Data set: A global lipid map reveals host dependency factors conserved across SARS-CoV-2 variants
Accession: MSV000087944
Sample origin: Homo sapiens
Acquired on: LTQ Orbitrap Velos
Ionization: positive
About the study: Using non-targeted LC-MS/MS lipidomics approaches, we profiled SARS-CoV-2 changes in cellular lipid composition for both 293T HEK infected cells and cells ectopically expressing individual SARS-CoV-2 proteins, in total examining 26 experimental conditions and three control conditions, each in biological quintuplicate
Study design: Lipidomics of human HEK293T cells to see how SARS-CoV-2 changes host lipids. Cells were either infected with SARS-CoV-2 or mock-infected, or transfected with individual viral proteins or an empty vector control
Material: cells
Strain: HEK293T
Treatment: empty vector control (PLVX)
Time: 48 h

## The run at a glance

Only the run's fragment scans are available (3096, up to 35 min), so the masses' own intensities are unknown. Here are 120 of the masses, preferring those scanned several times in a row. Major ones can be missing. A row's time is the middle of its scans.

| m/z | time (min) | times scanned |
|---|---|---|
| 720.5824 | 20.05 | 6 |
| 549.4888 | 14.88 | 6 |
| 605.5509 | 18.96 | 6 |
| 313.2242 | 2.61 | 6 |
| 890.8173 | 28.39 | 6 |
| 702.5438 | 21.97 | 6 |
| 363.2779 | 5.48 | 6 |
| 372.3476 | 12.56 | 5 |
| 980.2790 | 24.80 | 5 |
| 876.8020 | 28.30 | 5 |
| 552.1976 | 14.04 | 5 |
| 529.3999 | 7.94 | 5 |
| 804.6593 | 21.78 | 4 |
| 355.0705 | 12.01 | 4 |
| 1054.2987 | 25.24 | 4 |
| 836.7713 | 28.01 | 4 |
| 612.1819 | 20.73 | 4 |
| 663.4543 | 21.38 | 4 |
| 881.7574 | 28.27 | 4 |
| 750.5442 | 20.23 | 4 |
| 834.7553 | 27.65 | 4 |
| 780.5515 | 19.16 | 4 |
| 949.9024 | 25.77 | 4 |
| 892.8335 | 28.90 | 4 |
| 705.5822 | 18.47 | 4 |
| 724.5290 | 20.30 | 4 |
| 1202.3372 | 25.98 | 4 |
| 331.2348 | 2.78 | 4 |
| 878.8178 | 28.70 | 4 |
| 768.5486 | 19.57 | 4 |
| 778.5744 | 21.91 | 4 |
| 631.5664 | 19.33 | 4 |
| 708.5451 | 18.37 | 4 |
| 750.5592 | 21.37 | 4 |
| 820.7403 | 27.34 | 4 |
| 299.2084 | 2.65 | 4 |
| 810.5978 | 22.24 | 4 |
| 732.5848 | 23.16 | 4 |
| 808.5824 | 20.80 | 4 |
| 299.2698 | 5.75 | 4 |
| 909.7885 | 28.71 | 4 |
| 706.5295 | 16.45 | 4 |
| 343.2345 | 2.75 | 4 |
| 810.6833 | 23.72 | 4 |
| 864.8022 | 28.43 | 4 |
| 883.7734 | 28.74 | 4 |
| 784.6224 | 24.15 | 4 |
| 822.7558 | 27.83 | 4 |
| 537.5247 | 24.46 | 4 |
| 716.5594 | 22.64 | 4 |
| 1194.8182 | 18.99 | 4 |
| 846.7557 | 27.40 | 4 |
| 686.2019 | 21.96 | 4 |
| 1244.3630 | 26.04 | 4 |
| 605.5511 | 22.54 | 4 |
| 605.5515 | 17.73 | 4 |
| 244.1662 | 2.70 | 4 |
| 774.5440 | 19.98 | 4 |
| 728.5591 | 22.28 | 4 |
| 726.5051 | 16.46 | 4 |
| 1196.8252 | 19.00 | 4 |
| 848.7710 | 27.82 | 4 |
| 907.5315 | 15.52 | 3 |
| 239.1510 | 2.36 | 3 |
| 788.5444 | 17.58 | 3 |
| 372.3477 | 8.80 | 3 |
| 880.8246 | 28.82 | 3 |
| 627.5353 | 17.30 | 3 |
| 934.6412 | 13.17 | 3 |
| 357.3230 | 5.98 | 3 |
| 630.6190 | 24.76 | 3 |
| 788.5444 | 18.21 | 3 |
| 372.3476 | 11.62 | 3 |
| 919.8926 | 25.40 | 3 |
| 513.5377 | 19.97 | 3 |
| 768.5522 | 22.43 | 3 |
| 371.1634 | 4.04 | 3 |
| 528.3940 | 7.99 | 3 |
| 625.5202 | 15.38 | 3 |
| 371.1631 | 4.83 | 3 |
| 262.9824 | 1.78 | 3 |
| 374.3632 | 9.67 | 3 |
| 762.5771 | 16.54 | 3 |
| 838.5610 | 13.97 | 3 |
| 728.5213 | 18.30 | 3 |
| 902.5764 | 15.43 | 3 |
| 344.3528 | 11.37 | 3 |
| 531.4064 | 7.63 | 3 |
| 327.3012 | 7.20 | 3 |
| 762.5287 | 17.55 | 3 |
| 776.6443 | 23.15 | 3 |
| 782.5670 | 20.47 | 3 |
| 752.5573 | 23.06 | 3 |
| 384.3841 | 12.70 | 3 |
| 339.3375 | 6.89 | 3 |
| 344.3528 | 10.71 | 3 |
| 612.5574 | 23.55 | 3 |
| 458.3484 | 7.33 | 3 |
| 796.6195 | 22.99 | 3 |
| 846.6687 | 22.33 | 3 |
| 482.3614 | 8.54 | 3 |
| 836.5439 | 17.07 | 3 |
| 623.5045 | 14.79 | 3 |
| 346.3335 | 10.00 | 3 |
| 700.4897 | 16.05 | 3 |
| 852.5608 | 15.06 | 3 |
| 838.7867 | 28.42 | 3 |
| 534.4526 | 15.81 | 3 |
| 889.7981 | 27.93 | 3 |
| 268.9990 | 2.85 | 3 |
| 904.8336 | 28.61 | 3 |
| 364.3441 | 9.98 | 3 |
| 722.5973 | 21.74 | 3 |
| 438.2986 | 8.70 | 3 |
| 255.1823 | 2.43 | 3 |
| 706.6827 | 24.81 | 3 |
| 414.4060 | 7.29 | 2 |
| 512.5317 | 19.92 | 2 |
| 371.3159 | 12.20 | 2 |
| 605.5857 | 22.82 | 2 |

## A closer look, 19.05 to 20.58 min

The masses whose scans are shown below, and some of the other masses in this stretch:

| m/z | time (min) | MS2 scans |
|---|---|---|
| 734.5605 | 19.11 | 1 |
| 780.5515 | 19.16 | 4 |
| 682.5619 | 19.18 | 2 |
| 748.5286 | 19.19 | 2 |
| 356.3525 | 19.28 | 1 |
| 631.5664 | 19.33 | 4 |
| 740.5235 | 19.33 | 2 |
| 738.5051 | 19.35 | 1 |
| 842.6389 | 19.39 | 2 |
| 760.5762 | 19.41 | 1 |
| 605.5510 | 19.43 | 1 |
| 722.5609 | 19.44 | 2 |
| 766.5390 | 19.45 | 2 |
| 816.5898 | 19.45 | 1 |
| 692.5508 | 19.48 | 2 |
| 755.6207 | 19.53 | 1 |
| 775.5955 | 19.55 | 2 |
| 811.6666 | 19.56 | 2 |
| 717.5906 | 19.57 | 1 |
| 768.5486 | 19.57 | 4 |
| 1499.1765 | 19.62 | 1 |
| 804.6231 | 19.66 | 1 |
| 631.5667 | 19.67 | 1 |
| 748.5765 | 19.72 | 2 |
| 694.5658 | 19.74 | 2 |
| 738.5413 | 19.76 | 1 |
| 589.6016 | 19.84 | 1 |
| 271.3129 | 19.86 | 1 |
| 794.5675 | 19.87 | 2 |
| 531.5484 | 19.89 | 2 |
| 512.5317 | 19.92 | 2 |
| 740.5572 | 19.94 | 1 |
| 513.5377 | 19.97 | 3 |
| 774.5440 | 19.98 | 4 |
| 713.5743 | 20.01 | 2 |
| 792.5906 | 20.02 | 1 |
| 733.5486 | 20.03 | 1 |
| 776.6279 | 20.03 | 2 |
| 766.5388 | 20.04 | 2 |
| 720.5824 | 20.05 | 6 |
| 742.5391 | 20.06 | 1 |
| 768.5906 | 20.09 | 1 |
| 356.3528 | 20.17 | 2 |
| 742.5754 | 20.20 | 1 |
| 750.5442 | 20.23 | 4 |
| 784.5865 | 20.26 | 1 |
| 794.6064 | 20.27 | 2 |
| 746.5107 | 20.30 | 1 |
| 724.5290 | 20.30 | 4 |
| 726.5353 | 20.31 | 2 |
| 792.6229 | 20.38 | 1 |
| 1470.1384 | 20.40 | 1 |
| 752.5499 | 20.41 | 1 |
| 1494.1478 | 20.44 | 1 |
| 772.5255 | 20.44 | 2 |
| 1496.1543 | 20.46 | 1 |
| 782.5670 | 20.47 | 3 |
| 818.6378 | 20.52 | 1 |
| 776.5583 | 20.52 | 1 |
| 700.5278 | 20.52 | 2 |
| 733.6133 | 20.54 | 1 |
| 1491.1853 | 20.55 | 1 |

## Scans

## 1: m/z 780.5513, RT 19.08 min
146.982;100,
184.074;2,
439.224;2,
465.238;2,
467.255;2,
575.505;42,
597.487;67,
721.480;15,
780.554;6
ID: Ion C42H80NNaO8P+, likely [M+Na]+ of C42H80NO8P; structure open. (p = 0.83). Likely class: Glycerophospholipids.
Annotated peaks: m/z 146.982 C2H5NaO4P+; m/z 575.505 C37H67O4+; m/z 721.480 C39H71NaO8P+ loss of C3H9N; m/z 780.554 C42H80NNaO8P+ precursor

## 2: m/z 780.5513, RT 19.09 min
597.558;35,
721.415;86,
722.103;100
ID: The ion is C42H80NNaO8P+. This scan alone may not settle the call. Much of the strong signal is not assigned to this ion.

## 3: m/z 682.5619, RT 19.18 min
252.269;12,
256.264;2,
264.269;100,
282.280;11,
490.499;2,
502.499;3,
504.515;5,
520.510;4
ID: Probably HexCer 34:1;O2, C40H77NO8, as [M+H-H2O]+. (p = 0.81).
Annotated peaks: m/z 252.269 C17H34N+; m/z 264.269 C18H34N+; m/z 282.280 C18H36NO+; m/z 504.515 C34H66NO+ loss of C6H10O6; m/z 520.510 C34H66NO2+ loss of C6H10O5

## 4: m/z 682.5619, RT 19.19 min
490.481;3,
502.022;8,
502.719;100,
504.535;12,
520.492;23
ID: Likely inorganic or metal-containing ion. (p = 0.80)

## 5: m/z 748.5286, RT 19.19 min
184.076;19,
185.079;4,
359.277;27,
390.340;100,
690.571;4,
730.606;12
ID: The ion is C43H75NO7P+. (p = 0.95). Likely class: Glycerophospholipids. This scan alone may not settle the call.
Annotated peaks: m/z 184.076 C12H10NO+

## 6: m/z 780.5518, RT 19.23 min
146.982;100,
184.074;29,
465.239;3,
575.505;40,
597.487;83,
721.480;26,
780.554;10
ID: Ion C42H80NNaO8P+, likely [M+Na]+ of C42H80NO8P; structure open. (p = 0.83). Likely class: Glycerophospholipids.
Annotated peaks: m/z 146.982 C2H5NaO4P+; m/z 575.505 C37H67O4+; m/z 721.480 C39H71NaO8P+ loss of C3H9N; m/z 780.554 C42H80NNaO8P+ precursor

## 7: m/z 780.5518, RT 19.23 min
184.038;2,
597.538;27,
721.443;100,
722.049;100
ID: The ion is C42H80NNaO8P+. This scan alone may not settle the call. Much of the strong signal is not assigned to this ion.

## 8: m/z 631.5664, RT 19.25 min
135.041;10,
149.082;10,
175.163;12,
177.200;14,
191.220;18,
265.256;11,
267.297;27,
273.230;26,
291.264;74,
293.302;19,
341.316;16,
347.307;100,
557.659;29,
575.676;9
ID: Best ion formula, uncertain: C41H75O4+. Much of the strong signal is not assigned to this ion.

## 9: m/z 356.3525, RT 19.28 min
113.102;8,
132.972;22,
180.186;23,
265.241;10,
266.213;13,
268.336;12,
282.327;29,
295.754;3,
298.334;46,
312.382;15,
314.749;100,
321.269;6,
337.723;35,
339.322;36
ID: The ion is C22H46NO2+. Much of the strong signal is not assigned to this ion.

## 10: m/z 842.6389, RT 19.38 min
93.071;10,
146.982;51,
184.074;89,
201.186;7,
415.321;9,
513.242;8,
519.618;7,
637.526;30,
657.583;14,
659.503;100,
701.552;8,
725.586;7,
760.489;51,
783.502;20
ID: By mass alone: 93.071 C7H9+. No formula scored well. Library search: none.

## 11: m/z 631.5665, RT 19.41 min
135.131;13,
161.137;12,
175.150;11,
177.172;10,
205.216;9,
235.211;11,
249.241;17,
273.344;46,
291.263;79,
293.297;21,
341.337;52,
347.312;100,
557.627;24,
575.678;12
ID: Best ion formula, uncertain: C41H75O4+. Much of the strong signal is not assigned to this ion.

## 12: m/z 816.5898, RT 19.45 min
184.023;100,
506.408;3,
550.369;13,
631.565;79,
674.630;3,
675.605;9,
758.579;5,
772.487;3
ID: Best ion formula, uncertain: C48H83NO7P+. This scan alone may not settle the call.

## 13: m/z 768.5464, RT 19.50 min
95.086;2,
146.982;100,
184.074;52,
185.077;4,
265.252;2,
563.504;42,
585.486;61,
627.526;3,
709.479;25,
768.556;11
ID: Best ion formula, uncertain: C43H77NO8P+. What was isolated is the M+2 isotope of that ion.

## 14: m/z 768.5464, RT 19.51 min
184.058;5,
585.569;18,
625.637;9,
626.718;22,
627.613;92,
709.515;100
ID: Best ion formula, uncertain: C43H77NO8P+. What was isolated is the M+2 isotope of that ion.

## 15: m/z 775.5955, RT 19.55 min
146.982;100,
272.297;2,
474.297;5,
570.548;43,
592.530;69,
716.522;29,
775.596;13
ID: Best ion formula, uncertain: C42H84N2O8P+. This scan alone may not settle the call. (p = 0.78).
Annotated peaks: m/z 474.297 C24H45NO6P+; m/z 570.548 C35H72NO4+; m/z 592.530 C37H70NO4+ loss of C5H14NO4P; m/z 716.522 C39H75NO8P+ loss of C3H9N; m/z 775.596 C42H84N2O8P+ precursor

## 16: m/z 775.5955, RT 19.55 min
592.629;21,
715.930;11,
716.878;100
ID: Best ion formula, uncertain: C42H84N2O8P+. Much of the strong signal is not assigned to this ion.

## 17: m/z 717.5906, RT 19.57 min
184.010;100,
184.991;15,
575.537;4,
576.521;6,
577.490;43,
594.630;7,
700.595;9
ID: Best ion formula, uncertain: C40H82N2O6P+. This scan alone may not settle the call.

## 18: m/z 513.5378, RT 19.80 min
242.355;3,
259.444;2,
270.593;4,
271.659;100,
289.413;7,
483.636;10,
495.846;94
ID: Likely inorganic or metal-containing ion. This scan alone may not settle the call. (p = 0.78)

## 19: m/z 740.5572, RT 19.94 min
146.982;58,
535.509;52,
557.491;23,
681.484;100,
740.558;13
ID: A weak lead: PC O-32:1, C40H80NO7P, [M+Na]+. (p = 0.55).
Annotated peaks: m/z 146.982 C2H5NaO4P+; m/z 535.509 C35H67O3+; m/z 557.491 C35H66NaO3+ loss of C5H14NO4P; m/z 681.484 C37H71NaO7P+ loss of C3H9N; m/z 740.558 C40H80NNaO7P+ precursor

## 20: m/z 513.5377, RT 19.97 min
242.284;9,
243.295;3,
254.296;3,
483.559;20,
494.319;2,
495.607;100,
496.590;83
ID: Likely inorganic or metal-containing ion. (p = 0.65)

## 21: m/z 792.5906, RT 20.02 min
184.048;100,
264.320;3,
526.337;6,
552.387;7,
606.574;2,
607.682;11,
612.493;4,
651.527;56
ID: Best ion formula, uncertain: C46H83NO7P+. Much of the strong signal is not assigned to this ion.

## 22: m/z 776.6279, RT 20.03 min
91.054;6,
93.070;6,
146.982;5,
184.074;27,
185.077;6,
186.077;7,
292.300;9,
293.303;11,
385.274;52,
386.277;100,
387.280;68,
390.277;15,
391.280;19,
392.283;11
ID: By mass alone: 93.070 C7H9+, 91.054 C7H7+. No formula scored well. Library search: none.

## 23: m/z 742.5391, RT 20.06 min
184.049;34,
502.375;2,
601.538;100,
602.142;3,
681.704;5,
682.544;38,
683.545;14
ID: Best ion formula, uncertain: C41H77NO8P+. This scan alone may not settle the call.

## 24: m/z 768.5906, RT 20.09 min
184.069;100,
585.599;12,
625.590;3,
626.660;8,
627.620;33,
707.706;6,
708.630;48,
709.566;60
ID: Best ion formula, uncertain: C44H83NO7P+. Much of the strong signal is not assigned to this ion.

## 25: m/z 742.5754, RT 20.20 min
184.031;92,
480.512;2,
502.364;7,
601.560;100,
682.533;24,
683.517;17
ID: Best ion formula, uncertain: C42H81NO7P+.

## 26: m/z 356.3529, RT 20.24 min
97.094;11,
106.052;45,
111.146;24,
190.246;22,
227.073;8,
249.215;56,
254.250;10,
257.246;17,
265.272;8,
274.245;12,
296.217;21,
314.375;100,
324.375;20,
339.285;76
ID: Best ion formula, uncertain: C22H46NO2+. Much of the strong signal is not assigned to this ion.

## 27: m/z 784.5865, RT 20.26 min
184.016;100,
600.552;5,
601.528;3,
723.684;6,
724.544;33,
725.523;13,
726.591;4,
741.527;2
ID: A weak lead: PC 36:3, C44H82NO8P, [M+H]+. This scan alone may not settle the call. (p = 0.68).
Annotated peaks: m/z 184.016 C7H7NO3P+; m/z 600.552 C43H70N+

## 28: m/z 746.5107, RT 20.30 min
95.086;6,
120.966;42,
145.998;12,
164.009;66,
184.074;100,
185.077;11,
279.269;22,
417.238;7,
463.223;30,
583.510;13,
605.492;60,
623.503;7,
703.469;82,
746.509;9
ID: Best ion formula, uncertain: C41H74NNaO7P+. (p = 0.71). Likely class: Glycerophospholipids. This scan alone may not settle the call.
Annotated peaks: m/z 95.086 C7H11+; m/z 145.998 C2H6NNaO3P+; m/z 164.009 C2H8NNaO4P+; m/z 279.269 C19H35O+; m/z 417.238 C19H39NaO6P+; m/z 463.223 C23H37NaO6P+; m/z 583.510 C39H67O3+ loss of C2H7NNaO4P; m/z 703.469 C39H69NaO7P+ loss of C2H5N; m/z 746.509 C41H74NNaO7P+ precursor

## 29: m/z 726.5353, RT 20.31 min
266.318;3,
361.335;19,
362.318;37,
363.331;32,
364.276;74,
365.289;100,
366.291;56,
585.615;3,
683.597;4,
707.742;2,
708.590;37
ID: Best ion formula, uncertain: C41H75NO7P+. What was isolated is the M+2 isotope of that ion. (p = 0.68)

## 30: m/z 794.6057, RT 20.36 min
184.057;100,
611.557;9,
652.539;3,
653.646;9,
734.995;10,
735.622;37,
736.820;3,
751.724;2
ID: Best ion formula, uncertain: C46H85NO7P+. This scan alone may not settle the call.

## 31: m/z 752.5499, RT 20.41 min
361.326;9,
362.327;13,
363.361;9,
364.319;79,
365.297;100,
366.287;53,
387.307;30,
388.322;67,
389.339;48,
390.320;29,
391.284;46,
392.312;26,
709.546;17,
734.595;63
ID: Best ion formula, uncertain: C43H77NO7P+. What was isolated is the M+2 isotope of that ion.

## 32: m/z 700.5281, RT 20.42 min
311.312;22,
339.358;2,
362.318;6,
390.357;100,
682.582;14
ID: A weak lead: PE 34:1, C39H76NO8P, [M+H-H2O]+. (p = 0.63).
Annotated peaks: m/z 390.357 C22H48NO4+

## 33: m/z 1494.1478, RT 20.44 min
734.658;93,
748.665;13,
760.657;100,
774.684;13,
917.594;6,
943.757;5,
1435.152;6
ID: Best ion formula, uncertain: C80H164N2NaO16P2+. Another ion of the same compound would help confirm this. Much of the strong signal is not assigned to this ion.

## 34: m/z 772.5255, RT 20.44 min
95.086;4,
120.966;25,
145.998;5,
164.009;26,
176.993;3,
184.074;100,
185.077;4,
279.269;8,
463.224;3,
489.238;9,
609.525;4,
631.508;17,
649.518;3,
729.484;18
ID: Best ion formula, uncertain: C43H76NNaO7P+. (p = 0.76). Likely class: Glycerophospholipids.
Annotated peaks: m/z 145.998 C2H6NNaO3P+; m/z 164.009 C2H8NNaO4P+; m/z 279.269 C19H35O+; m/z 489.238 C25H39NaO6P+; m/z 609.525 C41H69O3+ loss of C2H7NNaO4P; m/z 729.484 C41H71NaO7P+ loss of C2H5N

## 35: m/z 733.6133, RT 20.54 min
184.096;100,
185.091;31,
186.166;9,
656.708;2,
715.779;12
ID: Best ion formula, uncertain: C41H84N2O6P+. What was isolated is the M+2 isotope of that ion.

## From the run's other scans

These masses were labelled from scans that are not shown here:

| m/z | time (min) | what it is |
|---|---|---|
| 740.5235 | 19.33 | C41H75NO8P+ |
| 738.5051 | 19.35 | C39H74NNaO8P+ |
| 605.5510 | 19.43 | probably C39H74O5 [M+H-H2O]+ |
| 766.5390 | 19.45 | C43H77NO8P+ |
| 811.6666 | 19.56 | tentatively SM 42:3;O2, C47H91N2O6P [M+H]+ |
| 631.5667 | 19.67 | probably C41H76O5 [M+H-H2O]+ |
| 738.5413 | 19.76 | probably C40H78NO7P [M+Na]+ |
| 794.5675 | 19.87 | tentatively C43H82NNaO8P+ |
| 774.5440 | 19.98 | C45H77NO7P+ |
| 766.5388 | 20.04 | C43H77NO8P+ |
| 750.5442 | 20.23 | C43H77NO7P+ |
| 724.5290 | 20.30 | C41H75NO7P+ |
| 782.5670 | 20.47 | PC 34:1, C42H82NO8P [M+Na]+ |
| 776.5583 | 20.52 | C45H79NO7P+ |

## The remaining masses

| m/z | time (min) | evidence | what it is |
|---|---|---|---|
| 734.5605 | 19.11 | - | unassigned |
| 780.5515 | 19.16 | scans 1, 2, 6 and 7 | probably C42H80NO8P [M+Na]+ |
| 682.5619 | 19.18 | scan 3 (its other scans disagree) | likely HexCer 34:1;O2, C40H77NO8 [M+H-H2O]+ |
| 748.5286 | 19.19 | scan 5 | probably C43H75NO7P+ |
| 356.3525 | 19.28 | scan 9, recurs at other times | probably C22H46NO2+ (the spectrum may be mixed) (perhaps background, or a peak's tail) |
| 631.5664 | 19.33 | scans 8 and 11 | tentatively C41H75O4+ (the spectrum may be mixed) |
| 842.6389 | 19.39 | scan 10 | unassigned |
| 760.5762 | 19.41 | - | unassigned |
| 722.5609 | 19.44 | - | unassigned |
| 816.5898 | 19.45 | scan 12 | tentatively C48H83NO7P+ |
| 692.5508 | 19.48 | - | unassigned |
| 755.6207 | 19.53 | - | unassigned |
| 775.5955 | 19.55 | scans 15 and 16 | tentatively C42H84N2O8P+ |
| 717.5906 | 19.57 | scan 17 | tentatively C40H82N2O6P+ |
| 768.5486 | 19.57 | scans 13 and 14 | perhaps an isotope peak of C43H77NO8P+ |
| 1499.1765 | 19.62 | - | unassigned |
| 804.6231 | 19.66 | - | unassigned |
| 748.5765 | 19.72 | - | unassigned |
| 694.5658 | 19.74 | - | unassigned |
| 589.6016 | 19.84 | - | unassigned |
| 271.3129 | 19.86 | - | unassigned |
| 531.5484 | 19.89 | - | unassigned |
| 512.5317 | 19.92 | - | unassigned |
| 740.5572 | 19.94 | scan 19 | tentatively PC O-32:1, C40H80NO7P [M+Na]+ |
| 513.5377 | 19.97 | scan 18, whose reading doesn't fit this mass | unassigned |
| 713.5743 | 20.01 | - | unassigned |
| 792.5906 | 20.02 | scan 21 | tentatively C46H83NO7P+ (the spectrum may be mixed) |
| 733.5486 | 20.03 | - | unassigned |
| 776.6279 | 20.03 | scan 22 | unassigned |
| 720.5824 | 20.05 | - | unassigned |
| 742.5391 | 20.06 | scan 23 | tentatively C41H77NO8P+ |
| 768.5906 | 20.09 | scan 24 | tentatively C44H83NO7P+ (the spectrum may be mixed) |
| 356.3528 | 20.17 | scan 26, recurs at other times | tentatively C22H46NO2+ (the spectrum may be mixed) (perhaps background, or a peak's tail) |
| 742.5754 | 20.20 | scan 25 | tentatively C42H81NO7P+ |
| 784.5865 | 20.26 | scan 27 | tentatively PC 36:3, C44H82NO8P [M+H]+ |
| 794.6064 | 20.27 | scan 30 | tentatively C46H85NO7P+ |
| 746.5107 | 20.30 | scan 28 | tentatively C41H74NNaO7P+ |
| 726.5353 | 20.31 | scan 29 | perhaps an isotope peak of C41H75NO7P+ |
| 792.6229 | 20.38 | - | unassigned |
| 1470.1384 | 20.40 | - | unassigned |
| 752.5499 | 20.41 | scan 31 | perhaps an isotope peak of C43H77NO7P+ |
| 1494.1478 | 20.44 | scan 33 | tentatively C80H164N2NaO16P2+ (the spectrum may be mixed) |
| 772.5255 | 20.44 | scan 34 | tentatively C43H76NNaO7P+ |
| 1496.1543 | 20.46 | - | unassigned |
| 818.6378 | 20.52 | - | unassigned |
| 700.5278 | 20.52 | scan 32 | tentatively PE 34:1, C39H76NO8P [M+H-H2O]+ |
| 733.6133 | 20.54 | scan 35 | perhaps an isotope peak of C41H84N2O6P+ |
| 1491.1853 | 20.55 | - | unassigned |